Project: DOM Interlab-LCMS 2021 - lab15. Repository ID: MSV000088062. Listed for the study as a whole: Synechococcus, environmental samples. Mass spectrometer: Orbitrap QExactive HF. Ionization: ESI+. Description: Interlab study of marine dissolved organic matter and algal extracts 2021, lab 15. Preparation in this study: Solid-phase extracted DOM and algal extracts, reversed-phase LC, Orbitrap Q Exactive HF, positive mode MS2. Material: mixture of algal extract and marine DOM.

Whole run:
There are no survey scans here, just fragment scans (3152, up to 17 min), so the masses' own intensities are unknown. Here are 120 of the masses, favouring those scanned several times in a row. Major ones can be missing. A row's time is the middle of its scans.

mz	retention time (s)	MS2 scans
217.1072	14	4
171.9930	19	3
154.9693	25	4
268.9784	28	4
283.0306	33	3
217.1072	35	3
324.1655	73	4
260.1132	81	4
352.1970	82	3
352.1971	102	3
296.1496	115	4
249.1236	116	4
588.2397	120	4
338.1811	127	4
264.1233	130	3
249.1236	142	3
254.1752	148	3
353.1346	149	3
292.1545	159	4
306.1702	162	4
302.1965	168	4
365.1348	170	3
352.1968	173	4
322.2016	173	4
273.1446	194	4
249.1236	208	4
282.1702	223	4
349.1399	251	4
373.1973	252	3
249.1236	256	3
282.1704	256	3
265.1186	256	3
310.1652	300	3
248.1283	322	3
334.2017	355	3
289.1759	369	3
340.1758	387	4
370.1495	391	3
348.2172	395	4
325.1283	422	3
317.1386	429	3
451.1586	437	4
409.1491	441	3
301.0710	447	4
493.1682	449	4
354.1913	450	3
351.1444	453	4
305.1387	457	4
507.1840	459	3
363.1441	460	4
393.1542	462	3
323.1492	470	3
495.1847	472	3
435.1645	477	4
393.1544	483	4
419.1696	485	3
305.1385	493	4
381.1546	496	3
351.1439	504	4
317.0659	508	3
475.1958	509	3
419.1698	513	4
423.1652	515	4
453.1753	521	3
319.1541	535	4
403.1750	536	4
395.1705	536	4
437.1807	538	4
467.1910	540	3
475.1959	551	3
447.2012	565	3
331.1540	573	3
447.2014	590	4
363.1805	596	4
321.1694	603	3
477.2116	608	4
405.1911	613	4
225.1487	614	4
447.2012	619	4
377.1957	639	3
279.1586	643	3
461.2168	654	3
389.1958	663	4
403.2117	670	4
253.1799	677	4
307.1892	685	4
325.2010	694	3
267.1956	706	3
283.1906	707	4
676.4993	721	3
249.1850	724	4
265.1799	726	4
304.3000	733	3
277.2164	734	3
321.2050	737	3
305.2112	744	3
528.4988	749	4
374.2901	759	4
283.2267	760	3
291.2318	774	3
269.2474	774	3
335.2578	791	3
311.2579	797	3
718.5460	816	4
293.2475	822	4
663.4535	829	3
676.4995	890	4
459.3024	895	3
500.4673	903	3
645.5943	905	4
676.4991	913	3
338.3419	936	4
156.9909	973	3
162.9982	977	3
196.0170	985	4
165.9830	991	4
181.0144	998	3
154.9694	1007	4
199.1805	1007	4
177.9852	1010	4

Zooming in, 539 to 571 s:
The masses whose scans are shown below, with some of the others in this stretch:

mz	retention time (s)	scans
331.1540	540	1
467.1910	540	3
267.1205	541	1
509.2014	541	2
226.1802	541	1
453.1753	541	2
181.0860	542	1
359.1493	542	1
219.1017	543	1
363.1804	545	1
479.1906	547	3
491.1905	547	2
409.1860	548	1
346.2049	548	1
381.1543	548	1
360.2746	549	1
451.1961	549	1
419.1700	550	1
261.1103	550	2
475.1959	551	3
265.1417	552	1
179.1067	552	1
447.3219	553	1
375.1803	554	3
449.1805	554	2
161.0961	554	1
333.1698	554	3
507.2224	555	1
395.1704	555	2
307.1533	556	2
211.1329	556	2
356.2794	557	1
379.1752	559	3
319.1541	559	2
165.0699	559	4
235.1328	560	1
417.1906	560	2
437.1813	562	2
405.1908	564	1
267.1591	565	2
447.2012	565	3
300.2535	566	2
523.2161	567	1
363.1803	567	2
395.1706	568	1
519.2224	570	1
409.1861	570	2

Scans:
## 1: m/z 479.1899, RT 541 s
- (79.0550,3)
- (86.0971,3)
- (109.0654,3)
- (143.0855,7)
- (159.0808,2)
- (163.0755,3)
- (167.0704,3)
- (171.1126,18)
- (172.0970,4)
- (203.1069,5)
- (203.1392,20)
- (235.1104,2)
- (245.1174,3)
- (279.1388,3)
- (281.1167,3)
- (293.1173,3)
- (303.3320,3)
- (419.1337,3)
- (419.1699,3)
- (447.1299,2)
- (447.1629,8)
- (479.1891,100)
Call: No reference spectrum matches. No confident formula. Precursor loses C2H4O2 to 419.1699. Low-mass fragments fit 172.0970 C8H14NO3+, 143.0855 C11H11+, 109.0654 C7H9O+, 86.0971 C5H12N+.

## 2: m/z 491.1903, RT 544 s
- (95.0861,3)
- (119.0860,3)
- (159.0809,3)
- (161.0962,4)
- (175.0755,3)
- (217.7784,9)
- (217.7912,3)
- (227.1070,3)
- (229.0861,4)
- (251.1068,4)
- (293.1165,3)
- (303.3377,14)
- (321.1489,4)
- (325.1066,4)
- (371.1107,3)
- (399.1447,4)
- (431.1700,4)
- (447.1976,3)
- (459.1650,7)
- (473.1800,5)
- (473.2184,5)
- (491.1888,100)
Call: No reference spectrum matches. No confident formula. Precursor loses H2O to 473.1800, CH4O to 459.1650, C2H4O2 to 431.1700. Low-mass fragments fit 161.0962 C11H13O+, 119.0860 C9H11+, 95.0861 C7H11+.

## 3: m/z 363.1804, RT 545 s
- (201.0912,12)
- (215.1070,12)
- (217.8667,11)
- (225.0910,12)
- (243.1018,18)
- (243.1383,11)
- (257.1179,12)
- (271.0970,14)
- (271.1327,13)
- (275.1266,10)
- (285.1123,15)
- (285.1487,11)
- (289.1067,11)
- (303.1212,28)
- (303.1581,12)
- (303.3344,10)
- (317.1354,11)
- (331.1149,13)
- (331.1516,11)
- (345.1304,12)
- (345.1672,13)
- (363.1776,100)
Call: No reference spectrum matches. No confident formula.

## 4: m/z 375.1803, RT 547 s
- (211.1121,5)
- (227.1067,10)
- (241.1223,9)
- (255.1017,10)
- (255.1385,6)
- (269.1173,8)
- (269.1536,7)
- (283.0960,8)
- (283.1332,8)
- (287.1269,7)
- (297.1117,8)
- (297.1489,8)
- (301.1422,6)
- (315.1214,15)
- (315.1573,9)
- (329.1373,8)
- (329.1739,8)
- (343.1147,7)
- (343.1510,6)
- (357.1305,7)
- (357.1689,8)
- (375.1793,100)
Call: Ion C21H27O6+, likely [M+H]+ of C21H26O6; structure open. (p = 0.73).
Fragment ions:
375.1793 precursor
297.1489 C19H21O3+
283.1332 C18H19O3+
269.1536 C18H21O2+
269.1173 C17H17O3+
255.1385 C17H19O2+
255.1017 C16H15O3+
241.1223 C16H17O2+
227.1067 C15H15O2+
211.1121 C15H15O+

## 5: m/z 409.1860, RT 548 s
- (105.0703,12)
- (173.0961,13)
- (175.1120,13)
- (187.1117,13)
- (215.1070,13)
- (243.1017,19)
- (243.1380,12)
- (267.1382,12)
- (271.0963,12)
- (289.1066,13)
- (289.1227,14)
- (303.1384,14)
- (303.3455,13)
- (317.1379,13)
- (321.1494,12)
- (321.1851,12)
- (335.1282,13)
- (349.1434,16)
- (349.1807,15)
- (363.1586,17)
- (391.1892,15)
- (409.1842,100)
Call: Best ion formula, uncertain: C21H29O8+.

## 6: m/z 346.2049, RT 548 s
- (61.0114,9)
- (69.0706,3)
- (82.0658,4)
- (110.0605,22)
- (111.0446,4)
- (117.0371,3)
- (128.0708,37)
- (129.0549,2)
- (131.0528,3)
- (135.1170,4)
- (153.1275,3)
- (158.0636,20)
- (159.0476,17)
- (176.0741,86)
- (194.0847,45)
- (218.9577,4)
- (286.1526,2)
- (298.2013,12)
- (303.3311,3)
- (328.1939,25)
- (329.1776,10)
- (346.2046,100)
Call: Best ion formula, uncertain: C17H32NO4S+. (p = 0.87).
Fragment ions:
346.2046 precursor
298.2013 C16H28NO4+
194.0847 C7H16NO3S+
176.0741 C7H14NO2S+
159.0476 C7H11O2S+
158.0636 C7H12NOS+
135.1170 C10H15+
128.0708 C6H10NO2+
111.0446 C6H7O2+
110.0605 C6H8NO+
82.0658 C5H8N+
61.0114 C2H5S+

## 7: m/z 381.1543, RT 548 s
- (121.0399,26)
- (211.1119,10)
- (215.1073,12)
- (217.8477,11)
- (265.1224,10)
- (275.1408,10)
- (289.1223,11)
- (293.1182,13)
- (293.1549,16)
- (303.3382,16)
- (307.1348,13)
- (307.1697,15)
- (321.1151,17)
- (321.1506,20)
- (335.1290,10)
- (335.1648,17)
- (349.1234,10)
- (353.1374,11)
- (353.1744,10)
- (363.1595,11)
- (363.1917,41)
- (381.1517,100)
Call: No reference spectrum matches. No confident formula.

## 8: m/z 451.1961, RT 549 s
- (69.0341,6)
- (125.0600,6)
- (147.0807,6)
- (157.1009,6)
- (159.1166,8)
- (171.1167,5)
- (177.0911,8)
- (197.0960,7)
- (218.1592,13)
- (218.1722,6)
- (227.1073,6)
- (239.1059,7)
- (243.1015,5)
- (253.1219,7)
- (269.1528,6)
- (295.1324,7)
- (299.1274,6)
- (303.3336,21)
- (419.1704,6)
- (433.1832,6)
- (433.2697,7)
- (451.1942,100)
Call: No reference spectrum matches. No confident formula. Precursor loses CH4O to 419.1704. Low-mass fragments fit 125.0600 C7H9O2+, 69.0341 C4H5O+.

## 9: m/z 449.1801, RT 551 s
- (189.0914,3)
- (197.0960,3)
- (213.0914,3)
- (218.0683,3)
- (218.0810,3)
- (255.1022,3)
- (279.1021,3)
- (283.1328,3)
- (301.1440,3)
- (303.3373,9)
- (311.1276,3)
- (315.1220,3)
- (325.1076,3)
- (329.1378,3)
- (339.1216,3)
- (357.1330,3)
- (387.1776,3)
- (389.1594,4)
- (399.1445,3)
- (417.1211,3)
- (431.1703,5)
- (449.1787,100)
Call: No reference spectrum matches. No confident formula. Precursor loses H2O to 431.1703, C2H4O2 to 389.1594.

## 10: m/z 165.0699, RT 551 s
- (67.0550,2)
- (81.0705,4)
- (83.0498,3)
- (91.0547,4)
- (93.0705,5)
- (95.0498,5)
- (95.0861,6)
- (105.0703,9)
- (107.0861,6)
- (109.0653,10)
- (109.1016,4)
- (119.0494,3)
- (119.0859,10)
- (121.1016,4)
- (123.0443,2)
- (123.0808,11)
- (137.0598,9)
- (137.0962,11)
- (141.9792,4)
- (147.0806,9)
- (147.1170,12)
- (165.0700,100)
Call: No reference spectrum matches. No confident formula. Low-mass fragments fit 91.0547 C7H7+.

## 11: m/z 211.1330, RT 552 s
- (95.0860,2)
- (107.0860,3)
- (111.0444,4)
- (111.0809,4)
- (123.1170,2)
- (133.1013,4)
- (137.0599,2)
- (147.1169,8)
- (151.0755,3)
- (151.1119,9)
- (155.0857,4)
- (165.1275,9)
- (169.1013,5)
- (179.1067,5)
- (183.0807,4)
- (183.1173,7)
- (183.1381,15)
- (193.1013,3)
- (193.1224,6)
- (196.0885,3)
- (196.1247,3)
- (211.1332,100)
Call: Composition C12H19O3+; not identified further. (p = 1.00).
Fragment ions:
211.1332 precursor
193.1224 C12H17O2+
183.1381 C11H19O2+
179.1067 C11H15O2+
165.1275 C11H17O+
151.1119 C10H15O+
151.0755 C9H11O2+
147.1169 C11H15+
137.0599 C8H9O2+
133.1013 C10H13+
123.1170 C9H15+
111.0809 C7H11O+
111.0444 C6H7O2+
107.0860 C8H11+
95.0860 C7H11+

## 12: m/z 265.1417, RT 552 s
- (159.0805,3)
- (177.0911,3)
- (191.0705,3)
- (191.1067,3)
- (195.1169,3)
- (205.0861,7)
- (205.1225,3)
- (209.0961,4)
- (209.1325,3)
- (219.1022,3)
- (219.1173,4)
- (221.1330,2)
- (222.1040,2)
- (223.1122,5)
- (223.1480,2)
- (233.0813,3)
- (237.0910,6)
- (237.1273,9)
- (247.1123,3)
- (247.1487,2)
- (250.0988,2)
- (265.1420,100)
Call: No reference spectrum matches. No confident formula. Low-mass fragments fit 159.0805 C11H11O+.

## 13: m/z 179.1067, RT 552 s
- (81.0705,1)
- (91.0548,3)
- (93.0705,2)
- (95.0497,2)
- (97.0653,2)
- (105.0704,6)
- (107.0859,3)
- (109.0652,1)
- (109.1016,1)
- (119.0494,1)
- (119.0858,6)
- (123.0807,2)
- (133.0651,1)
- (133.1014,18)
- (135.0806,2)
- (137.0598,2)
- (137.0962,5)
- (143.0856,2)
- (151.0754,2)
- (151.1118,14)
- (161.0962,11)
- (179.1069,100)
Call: Composition C11H15O2+; not identified further. (p = 1.00).
Fragment ions:
179.1069 precursor
161.0962 C11H13O+
151.1118 C10H15O+
151.0754 C9H11O2+
143.0856 C11H11+
137.0962 C9H13O+
137.0598 C8H9O2+
135.0806 C9H11O+
133.1014 C10H13+
133.0651 C9H9O+
123.0807 C8H11O+
119.0858 C9H11+
119.0494 C8H7O+
109.1016 C8H13+
109.0652 C7H9O+
107.0859 C8H11+
105.0704 C8H9+
97.0653 C6H9O+
95.0497 C6H7O+
93.0705 C7H9+
91.0548 C7H7+
81.0705 C6H9+

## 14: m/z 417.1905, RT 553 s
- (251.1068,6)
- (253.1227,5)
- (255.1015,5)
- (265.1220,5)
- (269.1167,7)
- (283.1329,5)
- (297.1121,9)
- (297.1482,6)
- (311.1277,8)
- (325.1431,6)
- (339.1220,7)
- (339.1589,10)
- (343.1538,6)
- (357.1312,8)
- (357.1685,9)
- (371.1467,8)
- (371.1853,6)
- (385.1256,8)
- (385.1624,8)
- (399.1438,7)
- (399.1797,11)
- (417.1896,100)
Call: Ion C23H29O7+, likely [M+H]+ of C23H28O7; structure open.

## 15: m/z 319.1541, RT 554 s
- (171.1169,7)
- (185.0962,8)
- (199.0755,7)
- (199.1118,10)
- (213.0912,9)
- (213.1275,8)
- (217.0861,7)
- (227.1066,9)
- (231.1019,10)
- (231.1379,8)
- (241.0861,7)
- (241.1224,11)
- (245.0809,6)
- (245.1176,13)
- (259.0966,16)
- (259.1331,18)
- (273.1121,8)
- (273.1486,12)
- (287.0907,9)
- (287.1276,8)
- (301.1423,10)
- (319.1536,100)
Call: Composition C18H23O5+; not identified further. (p = 0.99).
Fragment ions:
319.1536 precursor
273.1486 C17H21O3+
273.1121 C16H17O4+
259.1331 C16H19O3+
259.0966 C15H15O4+
245.1176 C15H17O3+
245.0809 C14H13O4+
241.1224 C16H17O2+
241.0861 C15H13O3+
231.1379 C15H19O2+
231.1019 C14H15O3+
227.1066 C15H15O2+
217.0861 C13H13O3+
213.1275 C15H17O+
213.0912 C14H13O2+
199.1118 C14H15O+
199.0755 C13H11O2+
185.0962 C13H13O+
171.1169 C13H15+

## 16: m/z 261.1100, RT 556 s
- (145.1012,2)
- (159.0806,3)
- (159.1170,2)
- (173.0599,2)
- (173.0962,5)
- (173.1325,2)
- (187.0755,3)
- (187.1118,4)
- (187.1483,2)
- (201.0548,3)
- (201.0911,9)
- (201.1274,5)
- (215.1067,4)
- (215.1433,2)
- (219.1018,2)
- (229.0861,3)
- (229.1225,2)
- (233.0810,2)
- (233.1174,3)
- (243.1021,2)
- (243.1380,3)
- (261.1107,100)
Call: Best ion formula, uncertain: C13H18NaO4+. (p = 0.60).
Fragment ions:
261.1107 precursor
219.1018 C13H15O3+
201.0911 C13H13O2+
187.1118 C13H15O+
187.0755 C12H11O2+
173.0962 C12H13O+
173.0599 C11H9O2+
159.1170 C12H15+
159.0806 C11H11O+
145.1012 C11H13+

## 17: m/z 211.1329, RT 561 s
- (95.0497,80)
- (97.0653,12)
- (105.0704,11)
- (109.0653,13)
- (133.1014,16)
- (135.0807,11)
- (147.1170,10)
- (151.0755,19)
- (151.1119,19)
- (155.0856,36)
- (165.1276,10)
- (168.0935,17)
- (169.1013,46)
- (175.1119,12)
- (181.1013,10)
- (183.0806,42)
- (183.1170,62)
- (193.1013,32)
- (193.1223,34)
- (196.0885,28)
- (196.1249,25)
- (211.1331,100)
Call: Ion C12H19O3+, likely [M+H]+ of C12H18O3; structure open.

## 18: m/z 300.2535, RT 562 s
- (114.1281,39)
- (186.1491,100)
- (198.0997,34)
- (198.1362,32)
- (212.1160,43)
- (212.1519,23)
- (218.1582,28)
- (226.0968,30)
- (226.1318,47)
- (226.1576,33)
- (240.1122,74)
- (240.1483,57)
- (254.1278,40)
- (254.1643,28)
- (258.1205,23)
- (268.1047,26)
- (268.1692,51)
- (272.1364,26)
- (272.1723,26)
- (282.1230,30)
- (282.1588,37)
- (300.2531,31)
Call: Best ion formula, uncertain: C17H34NO3+.

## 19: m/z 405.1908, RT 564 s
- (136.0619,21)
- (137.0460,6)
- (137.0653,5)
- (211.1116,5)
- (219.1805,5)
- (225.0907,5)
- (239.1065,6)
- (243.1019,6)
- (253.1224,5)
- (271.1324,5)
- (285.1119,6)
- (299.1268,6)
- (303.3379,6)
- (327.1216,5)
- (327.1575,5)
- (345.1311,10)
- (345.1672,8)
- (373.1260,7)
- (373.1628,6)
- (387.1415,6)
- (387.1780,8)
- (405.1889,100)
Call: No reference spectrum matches. No confident formula. Low-mass fragments fit 137.0460 C5H5N4O+, 136.0619 C5H6N5+.

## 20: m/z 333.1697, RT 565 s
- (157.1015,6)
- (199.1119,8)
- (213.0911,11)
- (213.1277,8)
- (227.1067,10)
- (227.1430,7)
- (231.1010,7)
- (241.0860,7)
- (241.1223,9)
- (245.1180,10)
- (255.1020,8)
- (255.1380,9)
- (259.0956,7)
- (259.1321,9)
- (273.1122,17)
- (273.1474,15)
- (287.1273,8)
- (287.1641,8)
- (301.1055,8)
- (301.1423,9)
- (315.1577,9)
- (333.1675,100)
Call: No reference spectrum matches. No confident formula. Precursor loses CH2O2 to 287.1641. Low-mass fragments fit 157.1015 C12H13+.

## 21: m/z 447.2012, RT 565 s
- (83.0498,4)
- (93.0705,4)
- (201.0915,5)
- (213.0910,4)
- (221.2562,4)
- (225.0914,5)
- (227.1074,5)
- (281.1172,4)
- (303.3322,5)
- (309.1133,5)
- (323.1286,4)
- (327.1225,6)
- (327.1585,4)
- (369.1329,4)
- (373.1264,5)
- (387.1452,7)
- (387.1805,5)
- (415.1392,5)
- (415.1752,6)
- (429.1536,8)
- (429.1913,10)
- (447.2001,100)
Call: Composition C24H31O8+; not identified further. (p = 0.99).
Fragment ions:
447.2001 precursor
429.1913 C24H29O7+
415.1752 C23H27O7+
387.1805 C22H27O6+
387.1452 C21H23O7+
281.1172 C18H17O3+
227.1074 C15H15O2+
225.0914 C15H13O2+
213.0910 C14H13O2+
201.0915 C13H13O2+
93.0705 C7H9+
83.0498 C5H7O+

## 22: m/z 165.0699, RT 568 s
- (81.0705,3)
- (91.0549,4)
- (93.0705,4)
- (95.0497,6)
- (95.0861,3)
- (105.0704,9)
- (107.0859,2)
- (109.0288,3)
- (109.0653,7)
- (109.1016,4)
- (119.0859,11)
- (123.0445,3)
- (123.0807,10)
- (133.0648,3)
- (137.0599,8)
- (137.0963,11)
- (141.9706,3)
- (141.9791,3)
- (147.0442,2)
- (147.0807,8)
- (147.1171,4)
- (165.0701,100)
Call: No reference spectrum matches. No confident formula. Low-mass fragments fit 91.0549 C7H7+.

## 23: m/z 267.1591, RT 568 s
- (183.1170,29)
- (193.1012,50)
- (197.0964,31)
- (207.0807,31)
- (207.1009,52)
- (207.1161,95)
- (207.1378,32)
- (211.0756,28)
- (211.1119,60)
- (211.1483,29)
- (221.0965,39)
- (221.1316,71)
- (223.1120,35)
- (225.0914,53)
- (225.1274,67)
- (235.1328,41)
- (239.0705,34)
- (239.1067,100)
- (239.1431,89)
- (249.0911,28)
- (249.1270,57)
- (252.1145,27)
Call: Best ion formula, uncertain: C15H23O4+. This ion alone may not settle the call.

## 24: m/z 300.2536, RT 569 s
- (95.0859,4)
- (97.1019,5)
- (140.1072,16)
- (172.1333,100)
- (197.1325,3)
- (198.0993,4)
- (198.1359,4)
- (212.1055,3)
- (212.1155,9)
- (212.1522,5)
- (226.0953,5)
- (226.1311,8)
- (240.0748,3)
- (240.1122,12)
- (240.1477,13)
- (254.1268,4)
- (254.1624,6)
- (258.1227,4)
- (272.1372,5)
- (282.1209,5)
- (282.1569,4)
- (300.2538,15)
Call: Best ion formula, uncertain: C17H34NO3+. (p = 0.80).
Fragment ions:
300.2538 precursor
172.1333 C9H18NO2+
140.1072 C8H14NO+
97.1019 C7H13+
95.0859 C7H11+

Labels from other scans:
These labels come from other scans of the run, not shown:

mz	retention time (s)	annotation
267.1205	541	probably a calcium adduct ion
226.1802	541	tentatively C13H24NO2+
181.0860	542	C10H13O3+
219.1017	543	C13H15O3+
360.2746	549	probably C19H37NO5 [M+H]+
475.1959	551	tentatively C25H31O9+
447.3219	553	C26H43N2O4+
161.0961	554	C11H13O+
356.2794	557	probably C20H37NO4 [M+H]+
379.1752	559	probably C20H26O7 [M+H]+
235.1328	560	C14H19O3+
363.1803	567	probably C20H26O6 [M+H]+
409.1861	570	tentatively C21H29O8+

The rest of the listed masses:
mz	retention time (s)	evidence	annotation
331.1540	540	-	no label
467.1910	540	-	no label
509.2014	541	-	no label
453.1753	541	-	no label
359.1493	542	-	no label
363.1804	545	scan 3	no label
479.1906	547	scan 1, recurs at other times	no label (perhaps background, or a peak's tail)
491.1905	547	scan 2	no label
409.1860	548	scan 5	tentatively C21H29O8+
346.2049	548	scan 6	tentatively C17H32NO4S+
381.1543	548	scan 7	no label
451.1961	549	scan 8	no label
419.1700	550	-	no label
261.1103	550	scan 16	tentatively C13H18NaO4+
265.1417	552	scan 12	no label
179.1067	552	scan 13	C11H15O2+
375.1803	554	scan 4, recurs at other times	probably C21H26O6 [M+H]+ (perhaps background, or a peak's tail)
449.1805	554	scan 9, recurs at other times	no label (perhaps background, or a peak's tail)
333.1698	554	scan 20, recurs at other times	no label (perhaps background, or a peak's tail)
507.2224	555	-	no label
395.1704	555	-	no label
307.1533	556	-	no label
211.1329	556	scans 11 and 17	probably C12H18O3 [M+H]+
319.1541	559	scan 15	C18H23O5+
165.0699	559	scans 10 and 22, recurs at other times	no label (perhaps background, or a peak's tail)
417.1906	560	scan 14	probably C23H28O7 [M+H]+
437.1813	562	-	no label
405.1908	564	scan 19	no label
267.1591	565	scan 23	tentatively C15H23O4+
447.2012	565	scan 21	C24H31O8+
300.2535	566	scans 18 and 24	tentatively C17H34NO3+
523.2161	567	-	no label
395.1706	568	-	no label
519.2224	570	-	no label